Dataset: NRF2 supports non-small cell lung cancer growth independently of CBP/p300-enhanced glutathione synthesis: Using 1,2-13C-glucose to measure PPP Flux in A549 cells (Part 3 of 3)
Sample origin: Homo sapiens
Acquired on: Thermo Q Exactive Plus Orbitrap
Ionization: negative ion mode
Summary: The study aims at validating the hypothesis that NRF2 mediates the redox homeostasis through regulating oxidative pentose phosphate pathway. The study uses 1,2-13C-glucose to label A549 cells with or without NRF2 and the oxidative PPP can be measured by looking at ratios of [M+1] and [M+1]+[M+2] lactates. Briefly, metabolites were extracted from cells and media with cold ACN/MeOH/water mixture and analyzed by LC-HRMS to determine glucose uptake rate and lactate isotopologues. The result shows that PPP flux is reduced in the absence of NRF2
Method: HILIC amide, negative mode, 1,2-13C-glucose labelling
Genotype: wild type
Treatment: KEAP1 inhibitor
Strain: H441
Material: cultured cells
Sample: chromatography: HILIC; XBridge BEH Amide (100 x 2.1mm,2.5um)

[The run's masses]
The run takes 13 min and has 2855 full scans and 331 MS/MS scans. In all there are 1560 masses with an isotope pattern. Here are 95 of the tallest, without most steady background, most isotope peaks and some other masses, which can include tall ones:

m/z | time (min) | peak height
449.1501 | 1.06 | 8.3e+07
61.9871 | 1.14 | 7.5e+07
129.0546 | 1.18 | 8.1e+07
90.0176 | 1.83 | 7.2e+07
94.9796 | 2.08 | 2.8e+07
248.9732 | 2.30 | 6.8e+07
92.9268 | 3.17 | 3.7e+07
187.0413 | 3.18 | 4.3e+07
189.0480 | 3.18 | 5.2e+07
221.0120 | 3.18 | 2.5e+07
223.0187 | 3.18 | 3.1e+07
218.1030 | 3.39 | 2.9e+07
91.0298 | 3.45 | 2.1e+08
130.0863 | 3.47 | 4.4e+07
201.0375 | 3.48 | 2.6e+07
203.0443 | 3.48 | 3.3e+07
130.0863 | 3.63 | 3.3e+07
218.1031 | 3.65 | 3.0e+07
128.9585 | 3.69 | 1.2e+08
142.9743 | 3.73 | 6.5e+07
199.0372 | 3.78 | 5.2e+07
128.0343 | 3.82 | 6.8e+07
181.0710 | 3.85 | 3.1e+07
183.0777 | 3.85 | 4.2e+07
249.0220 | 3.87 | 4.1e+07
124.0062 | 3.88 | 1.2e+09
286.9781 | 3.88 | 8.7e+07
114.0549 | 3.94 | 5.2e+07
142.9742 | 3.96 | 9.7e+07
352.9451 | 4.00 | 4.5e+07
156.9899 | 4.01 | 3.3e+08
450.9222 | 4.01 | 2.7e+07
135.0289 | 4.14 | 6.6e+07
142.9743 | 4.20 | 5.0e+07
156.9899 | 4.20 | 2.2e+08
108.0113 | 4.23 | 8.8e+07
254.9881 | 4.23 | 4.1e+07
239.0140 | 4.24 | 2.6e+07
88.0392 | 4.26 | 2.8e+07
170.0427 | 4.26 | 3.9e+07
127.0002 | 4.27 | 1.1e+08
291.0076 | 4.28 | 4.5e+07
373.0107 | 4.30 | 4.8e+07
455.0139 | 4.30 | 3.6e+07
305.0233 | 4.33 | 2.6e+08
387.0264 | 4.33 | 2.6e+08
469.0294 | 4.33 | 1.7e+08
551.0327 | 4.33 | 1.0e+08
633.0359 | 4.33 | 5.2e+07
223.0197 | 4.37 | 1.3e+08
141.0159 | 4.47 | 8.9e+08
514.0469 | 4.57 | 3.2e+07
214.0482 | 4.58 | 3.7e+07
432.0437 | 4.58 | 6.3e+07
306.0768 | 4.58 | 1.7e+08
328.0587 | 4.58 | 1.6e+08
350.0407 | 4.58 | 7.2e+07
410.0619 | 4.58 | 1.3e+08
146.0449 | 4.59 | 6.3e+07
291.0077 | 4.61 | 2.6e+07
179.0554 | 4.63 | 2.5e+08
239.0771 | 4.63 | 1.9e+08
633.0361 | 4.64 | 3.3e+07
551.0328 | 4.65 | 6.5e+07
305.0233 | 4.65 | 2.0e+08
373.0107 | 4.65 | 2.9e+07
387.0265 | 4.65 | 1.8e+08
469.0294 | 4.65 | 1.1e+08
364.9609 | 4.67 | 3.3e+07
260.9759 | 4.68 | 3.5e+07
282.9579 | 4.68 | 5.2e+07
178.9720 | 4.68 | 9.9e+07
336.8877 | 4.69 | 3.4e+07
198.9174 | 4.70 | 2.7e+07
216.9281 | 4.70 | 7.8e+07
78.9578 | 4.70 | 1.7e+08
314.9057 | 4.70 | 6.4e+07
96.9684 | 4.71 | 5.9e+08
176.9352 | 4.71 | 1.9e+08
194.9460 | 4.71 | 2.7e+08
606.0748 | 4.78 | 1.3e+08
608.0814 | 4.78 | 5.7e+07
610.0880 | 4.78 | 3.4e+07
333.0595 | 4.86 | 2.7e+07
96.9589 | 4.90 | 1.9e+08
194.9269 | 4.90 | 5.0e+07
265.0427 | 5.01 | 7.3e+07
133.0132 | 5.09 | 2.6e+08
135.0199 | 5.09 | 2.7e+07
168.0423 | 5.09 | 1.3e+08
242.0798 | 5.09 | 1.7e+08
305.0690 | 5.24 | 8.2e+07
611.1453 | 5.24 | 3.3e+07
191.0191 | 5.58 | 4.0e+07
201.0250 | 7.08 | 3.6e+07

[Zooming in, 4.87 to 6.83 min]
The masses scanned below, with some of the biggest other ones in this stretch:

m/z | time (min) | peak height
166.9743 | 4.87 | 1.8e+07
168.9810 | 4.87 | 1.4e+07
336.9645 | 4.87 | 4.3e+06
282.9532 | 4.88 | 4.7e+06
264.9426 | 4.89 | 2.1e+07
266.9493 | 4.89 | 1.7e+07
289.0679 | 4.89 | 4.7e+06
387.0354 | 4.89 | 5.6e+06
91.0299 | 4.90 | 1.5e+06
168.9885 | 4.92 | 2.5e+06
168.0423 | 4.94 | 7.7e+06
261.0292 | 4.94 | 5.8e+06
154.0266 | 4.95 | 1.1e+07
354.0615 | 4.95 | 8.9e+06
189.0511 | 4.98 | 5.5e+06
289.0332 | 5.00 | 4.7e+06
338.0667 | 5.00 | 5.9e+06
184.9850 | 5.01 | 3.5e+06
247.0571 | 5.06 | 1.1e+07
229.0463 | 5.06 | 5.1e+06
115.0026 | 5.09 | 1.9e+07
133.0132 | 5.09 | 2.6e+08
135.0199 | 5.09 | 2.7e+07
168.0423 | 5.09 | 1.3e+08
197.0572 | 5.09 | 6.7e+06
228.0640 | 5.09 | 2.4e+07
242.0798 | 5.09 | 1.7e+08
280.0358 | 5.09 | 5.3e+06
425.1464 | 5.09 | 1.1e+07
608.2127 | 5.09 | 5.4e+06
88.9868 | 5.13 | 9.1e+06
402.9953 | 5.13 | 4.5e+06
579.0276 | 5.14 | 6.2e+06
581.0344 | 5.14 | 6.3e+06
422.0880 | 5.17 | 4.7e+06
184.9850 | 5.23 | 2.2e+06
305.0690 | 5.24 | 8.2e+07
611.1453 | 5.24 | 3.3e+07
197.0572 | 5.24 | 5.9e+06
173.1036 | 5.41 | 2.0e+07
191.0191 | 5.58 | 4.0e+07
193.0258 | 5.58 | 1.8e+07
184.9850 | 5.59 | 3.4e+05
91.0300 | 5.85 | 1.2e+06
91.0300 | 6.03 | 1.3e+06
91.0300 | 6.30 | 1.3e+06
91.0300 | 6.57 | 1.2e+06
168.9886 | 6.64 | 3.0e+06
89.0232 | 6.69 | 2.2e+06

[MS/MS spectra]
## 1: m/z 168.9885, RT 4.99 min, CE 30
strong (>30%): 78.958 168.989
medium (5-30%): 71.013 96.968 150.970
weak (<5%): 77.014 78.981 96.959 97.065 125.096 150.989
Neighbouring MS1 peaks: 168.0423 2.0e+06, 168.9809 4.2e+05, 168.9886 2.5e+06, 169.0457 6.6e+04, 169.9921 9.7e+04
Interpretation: [M-H]- of C3H7O6P, probably Glyceraldehyde 3-phosphate, O=CC(O)COP(=O)(O)O. Confidence 0.70.
Chance of each structure for C3H7O6P [M-H]-:
  70% Glyceraldehyde 3-phosphate, O=CC(O)COP(=O)(O)O
  30% not listed
Annotated peaks:
  71.013 C3H3O2-
  78.958 O3P- metaphosphate
  96.968 H2O4P- dihydrogen phosphate
  168.989 C3H6O6P- (precursor)

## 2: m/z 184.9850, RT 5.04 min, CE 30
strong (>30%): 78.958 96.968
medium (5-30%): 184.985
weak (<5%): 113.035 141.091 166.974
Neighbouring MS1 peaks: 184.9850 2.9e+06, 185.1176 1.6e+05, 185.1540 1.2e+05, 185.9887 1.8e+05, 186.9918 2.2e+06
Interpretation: Tentatively 3-phosphoglyceric acid, O=C(O)C(O)COP(=O)(O)O (C3H7O7P, [M-H]-). Confidence 0.59.
Chance of each structure for C3H7O7P [M-H]-:
  59% 3-phosphoglyceric acid, O=C(O)C(O)COP(=O)(O)O
  22% 2-phosphoglyceric acid, O=C(O)C(CO)OP(=O)(O)O
  3% phosphono 2,3-dihydroxypropanoate, O=C(OP(=O)(O)O)C(O)CO
  16% not listed
Annotated peaks:
  78.958 O3P-
  96.968 H2O4P-
  184.985 C3H6O7P- (precursor)

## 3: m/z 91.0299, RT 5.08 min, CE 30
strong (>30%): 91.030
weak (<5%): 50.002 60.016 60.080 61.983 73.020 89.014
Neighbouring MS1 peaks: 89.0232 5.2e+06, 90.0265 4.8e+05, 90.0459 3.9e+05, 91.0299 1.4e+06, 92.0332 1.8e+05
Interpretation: Ion formula probably C5H3N2-. A better scan would help confirm this.

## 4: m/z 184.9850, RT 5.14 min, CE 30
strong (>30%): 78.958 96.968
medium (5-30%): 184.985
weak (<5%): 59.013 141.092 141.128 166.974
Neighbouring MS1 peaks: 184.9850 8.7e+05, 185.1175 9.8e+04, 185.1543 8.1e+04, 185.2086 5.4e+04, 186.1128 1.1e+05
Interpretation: Tentatively 3-phosphoglyceric acid, O=C(O)C(O)COP(=O)(O)O (C3H7O7P, [M-H]-). Confidence 0.59.
Chance of each structure for C3H7O7P [M-H]-:
  59% 3-phosphoglyceric acid, O=C(O)C(O)COP(=O)(O)O
  22% 2-phosphoglyceric acid, O=C(O)C(CO)OP(=O)(O)O
  3% phosphono 2,3-dihydroxypropanoate, O=C(OP(=O)(O)O)C(O)CO
  16% not listed
Annotated peaks:
  78.958 O3P-
  96.968 H2O4P-
  184.985 C3H6O7P- (precursor)

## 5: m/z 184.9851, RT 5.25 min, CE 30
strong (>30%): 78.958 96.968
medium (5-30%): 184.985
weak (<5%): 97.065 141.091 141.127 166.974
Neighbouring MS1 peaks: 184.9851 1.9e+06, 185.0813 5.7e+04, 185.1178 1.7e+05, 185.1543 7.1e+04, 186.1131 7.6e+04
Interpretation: Tentatively 3-phosphoglyceric acid, O=C(O)C(O)COP(=O)(O)O (C3H7O7P, [M-H]-). Confidence 0.59.
Chance of each structure for C3H7O7P [M-H]-:
  59% 3-phosphoglyceric acid, O=C(O)C(O)COP(=O)(O)O
  22% 2-phosphoglyceric acid, O=C(O)C(CO)OP(=O)(O)O
  3% phosphono 2,3-dihydroxypropanoate, O=C(OP(=O)(O)O)C(O)CO
  16% not listed
Annotated peaks:
  78.958 O3P-
  96.968 H2O4P-
  184.985 C3H6O7P- (precursor)

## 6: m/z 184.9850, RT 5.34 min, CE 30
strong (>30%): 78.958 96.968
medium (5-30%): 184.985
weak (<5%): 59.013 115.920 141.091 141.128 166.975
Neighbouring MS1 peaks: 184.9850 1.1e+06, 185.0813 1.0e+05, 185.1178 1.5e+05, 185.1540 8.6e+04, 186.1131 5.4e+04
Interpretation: Tentatively 3-phosphoglyceric acid, O=C(O)C(O)COP(=O)(O)O (C3H7O7P, [M-H]-). Confidence 0.59.
Chance of each structure for C3H7O7P [M-H]-:
  59% 3-phosphoglyceric acid, O=C(O)C(O)COP(=O)(O)O
  22% 2-phosphoglyceric acid, O=C(O)C(CO)OP(=O)(O)O
  3% phosphono 2,3-dihydroxypropanoate, O=C(OP(=O)(O)O)C(O)CO
  16% not listed
Annotated peaks:
  78.958 O3P-
  96.968 H2O4P-
  184.985 C3H6O7P- (precursor)

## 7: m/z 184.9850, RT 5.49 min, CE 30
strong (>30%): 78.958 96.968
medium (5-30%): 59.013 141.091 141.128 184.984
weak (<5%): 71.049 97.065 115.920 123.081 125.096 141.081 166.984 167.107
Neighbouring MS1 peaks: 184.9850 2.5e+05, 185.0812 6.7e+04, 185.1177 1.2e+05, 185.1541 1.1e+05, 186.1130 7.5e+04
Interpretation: Reads as inorganic or metal-containing ion. Confidence 0.80. The spectrum may be mixed.

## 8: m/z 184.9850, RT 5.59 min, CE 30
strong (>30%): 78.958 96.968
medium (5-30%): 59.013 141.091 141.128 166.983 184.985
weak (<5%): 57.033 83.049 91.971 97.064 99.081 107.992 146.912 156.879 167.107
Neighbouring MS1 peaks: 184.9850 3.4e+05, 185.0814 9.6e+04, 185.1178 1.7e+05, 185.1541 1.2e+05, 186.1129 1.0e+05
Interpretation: Reads as inorganic or metal-containing ion. Confidence 0.80. The spectrum may be mixed.

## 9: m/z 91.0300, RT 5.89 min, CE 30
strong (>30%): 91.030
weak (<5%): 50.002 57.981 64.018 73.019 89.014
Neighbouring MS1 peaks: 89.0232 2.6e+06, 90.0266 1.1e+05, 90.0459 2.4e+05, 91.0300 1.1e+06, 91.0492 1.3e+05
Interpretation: C5H3N2-; most likely C5H4N2 as [M-H]-. No structure assigned. A better scan would help confirm this. Confidence 0.88.
Chance of each structure for C5H4N2 [M-H]-:
  21% Pyrrole-2-carbonitrile, N#Cc1ccc[nH]1
  9% 1H-pyrrole-3-carbonitrile, N#Cc1cc[nH]c1
  70% not listed
Annotated peaks:
  50.002 C3N-
  64.018 C4H2N-
  91.030 C5H3N2- (precursor)

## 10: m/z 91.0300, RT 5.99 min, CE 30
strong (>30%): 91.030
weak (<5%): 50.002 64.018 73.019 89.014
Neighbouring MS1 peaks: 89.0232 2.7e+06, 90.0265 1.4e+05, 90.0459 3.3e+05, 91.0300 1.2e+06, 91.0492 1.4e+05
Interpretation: Ion formula probably C5H3N2-. Confidence 0.68.
Chance of each structure for C5H4N2 [M-H]-:
  26% Pyrrole-2-carbonitrile, N#Cc1ccc[nH]1
  6% pent-2-enedinitrile, N#CC=CCC#N
  5% 1H-pyrrole-3-carbonitrile, N#Cc1cc[nH]c1
  63% not listed
Annotated peaks:
  50.002 C3N-
  64.018 C4H2N-
  91.030 C5H3N2- (precursor)

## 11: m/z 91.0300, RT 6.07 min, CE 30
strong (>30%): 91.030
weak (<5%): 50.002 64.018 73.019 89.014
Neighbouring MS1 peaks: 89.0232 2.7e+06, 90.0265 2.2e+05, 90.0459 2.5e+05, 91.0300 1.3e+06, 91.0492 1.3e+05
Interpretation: Ion formula probably C5H3N2-. Confidence 0.68.
Chance of each structure for C5H4N2 [M-H]-:
  26% Pyrrole-2-carbonitrile, N#Cc1ccc[nH]1
  6% pent-2-enedinitrile, N#CC=CCC#N
  5% 1H-pyrrole-3-carbonitrile, N#Cc1cc[nH]c1
  63% not listed
Annotated peaks:
  50.002 C3N-
  64.018 C4H2N-
  91.030 C5H3N2- (precursor)

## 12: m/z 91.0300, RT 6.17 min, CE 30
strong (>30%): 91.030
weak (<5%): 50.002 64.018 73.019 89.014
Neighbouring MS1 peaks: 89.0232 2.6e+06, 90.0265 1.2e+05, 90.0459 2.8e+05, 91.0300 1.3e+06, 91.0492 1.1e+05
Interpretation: Ion formula probably C5H3N2-. Confidence 0.68.
Chance of each structure for C5H4N2 [M-H]-:
  26% Pyrrole-2-carbonitrile, N#Cc1ccc[nH]1
  6% pent-2-enedinitrile, N#CC=CCC#N
  5% 1H-pyrrole-3-carbonitrile, N#Cc1cc[nH]c1
  63% not listed
Annotated peaks:
  50.002 C3N-
  64.018 C4H2N-
  91.030 C5H3N2- (precursor)

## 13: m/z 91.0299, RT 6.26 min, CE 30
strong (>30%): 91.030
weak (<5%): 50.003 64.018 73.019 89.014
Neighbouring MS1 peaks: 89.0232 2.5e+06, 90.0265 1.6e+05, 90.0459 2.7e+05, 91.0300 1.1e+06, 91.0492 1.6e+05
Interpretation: Composition C5H3N2-; not identified further. A better scan would help confirm this.

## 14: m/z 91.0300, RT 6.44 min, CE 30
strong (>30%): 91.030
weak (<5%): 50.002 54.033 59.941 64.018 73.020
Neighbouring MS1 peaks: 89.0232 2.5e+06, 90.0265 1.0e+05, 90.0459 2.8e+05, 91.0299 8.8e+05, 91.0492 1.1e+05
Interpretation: C5H3N2-; most likely C5H4N2 as [M-H]-. No structure assigned. A better scan would help confirm this. Confidence 0.88.
Chance of each structure for C5H4N2 [M-H]-:
  21% Pyrrole-2-carbonitrile, N#Cc1ccc[nH]1
  9% 1H-pyrrole-3-carbonitrile, N#Cc1cc[nH]c1
  70% not listed
Annotated peaks:
  50.002 C3N-
  64.018 C4H2N-
  91.030 C5H3N2- (precursor)

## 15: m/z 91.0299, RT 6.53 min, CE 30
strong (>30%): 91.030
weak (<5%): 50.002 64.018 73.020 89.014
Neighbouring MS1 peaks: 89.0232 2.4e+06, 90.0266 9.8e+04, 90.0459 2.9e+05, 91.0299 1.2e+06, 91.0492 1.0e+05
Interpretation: Ion formula probably C5H3N2-. Confidence 0.68.
Chance of each structure for C5H4N2 [M-H]-:
  26% Pyrrole-2-carbonitrile, N#Cc1ccc[nH]1
  6% pent-2-enedinitrile, N#CC=CCC#N
  5% 1H-pyrrole-3-carbonitrile, N#Cc1cc[nH]c1
  63% not listed
Annotated peaks:
  50.002 C3N-
  64.018 C4H2N-
  91.030 C5H3N2- (precursor)

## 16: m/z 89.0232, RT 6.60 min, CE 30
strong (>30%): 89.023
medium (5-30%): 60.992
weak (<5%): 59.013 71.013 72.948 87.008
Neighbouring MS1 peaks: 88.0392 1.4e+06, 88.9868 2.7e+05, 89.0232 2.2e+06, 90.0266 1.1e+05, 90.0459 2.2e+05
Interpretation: Ion formula probably C3H5O3-. Confidence 0.51.
Chance of each structure for C3H6O3 [M-H]-:
  34% Dihydroxyacetone, O=C(CO)CO
  66% not listed
Annotated peaks:
  59.013 C2H3O2-
  60.992 CHO3-
  71.013 C3H3O2-
  89.023 C3H5O3- (precursor)

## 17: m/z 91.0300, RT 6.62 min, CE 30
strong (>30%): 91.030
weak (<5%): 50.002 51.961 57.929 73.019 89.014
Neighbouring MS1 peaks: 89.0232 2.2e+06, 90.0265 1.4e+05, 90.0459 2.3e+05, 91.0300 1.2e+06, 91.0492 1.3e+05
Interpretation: Composition C5H3N2-; not identified further. A better scan would help confirm this.

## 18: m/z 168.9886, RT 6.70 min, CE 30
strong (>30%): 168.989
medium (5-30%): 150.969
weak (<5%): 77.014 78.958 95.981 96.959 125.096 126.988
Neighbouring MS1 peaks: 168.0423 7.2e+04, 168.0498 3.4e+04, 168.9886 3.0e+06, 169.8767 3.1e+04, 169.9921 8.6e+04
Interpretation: Reads as inorganic or metal-containing ion. A better scan would help confirm this. Confidence 0.78.

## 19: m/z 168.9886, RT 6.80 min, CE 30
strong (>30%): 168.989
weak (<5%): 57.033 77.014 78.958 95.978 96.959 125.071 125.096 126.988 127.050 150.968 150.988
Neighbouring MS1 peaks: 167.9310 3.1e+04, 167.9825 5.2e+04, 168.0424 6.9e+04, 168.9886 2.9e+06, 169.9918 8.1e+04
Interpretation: Reads as inorganic or metal-containing ion. A better scan would help confirm this. Confidence 0.78.

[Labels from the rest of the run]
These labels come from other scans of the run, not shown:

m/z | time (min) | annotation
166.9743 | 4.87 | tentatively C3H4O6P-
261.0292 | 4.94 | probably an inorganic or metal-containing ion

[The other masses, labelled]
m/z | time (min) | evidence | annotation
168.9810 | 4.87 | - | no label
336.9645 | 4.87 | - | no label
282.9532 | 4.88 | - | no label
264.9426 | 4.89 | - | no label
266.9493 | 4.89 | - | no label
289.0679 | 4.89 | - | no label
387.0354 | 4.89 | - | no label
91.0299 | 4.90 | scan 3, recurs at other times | tentatively C5H3N2- (perhaps background, or a peak's tail)
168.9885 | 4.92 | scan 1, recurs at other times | likely Glyceraldehyde 3-phosphate, C3H7O6P [M-H]- (perhaps background, or a peak's tail)
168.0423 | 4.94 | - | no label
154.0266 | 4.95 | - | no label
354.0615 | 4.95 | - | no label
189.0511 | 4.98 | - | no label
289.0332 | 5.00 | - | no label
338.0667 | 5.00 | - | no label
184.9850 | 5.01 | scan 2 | tentatively 3-phosphoglyceric acid, C3H7O7P [M-H]-
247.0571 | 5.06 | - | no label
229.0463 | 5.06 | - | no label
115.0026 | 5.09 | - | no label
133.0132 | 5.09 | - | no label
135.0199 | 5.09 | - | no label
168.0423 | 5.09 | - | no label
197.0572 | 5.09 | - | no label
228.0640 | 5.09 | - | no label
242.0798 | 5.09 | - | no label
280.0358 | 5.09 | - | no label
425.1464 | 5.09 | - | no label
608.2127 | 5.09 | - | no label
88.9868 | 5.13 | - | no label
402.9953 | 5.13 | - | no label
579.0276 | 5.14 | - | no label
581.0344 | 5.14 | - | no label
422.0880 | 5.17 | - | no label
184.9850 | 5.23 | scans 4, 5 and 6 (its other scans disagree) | tentatively 3-phosphoglyceric acid, C3H7O7P [M-H]-
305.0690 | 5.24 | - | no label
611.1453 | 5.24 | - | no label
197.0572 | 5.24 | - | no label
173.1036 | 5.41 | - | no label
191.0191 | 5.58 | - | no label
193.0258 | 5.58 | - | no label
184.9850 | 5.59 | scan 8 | probably an inorganic or metal-containing ion
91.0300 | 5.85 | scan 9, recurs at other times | probably C5H4N2 [M-H]- (perhaps background, or a peak's tail)
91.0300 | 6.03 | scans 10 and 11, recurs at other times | tentatively C5H3N2- (perhaps background, or a peak's tail)
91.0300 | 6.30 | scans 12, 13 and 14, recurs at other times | probably C5H4N2 [M-H]- (perhaps background, or a peak's tail)
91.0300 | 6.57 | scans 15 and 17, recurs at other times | tentatively C5H3N2- (perhaps background, or a peak's tail)
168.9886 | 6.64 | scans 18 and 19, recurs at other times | probably an inorganic or metal-containing ion (perhaps background, or a peak's tail)
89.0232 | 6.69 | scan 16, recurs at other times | tentatively C3H5O3- (perhaps background, or a peak's tail)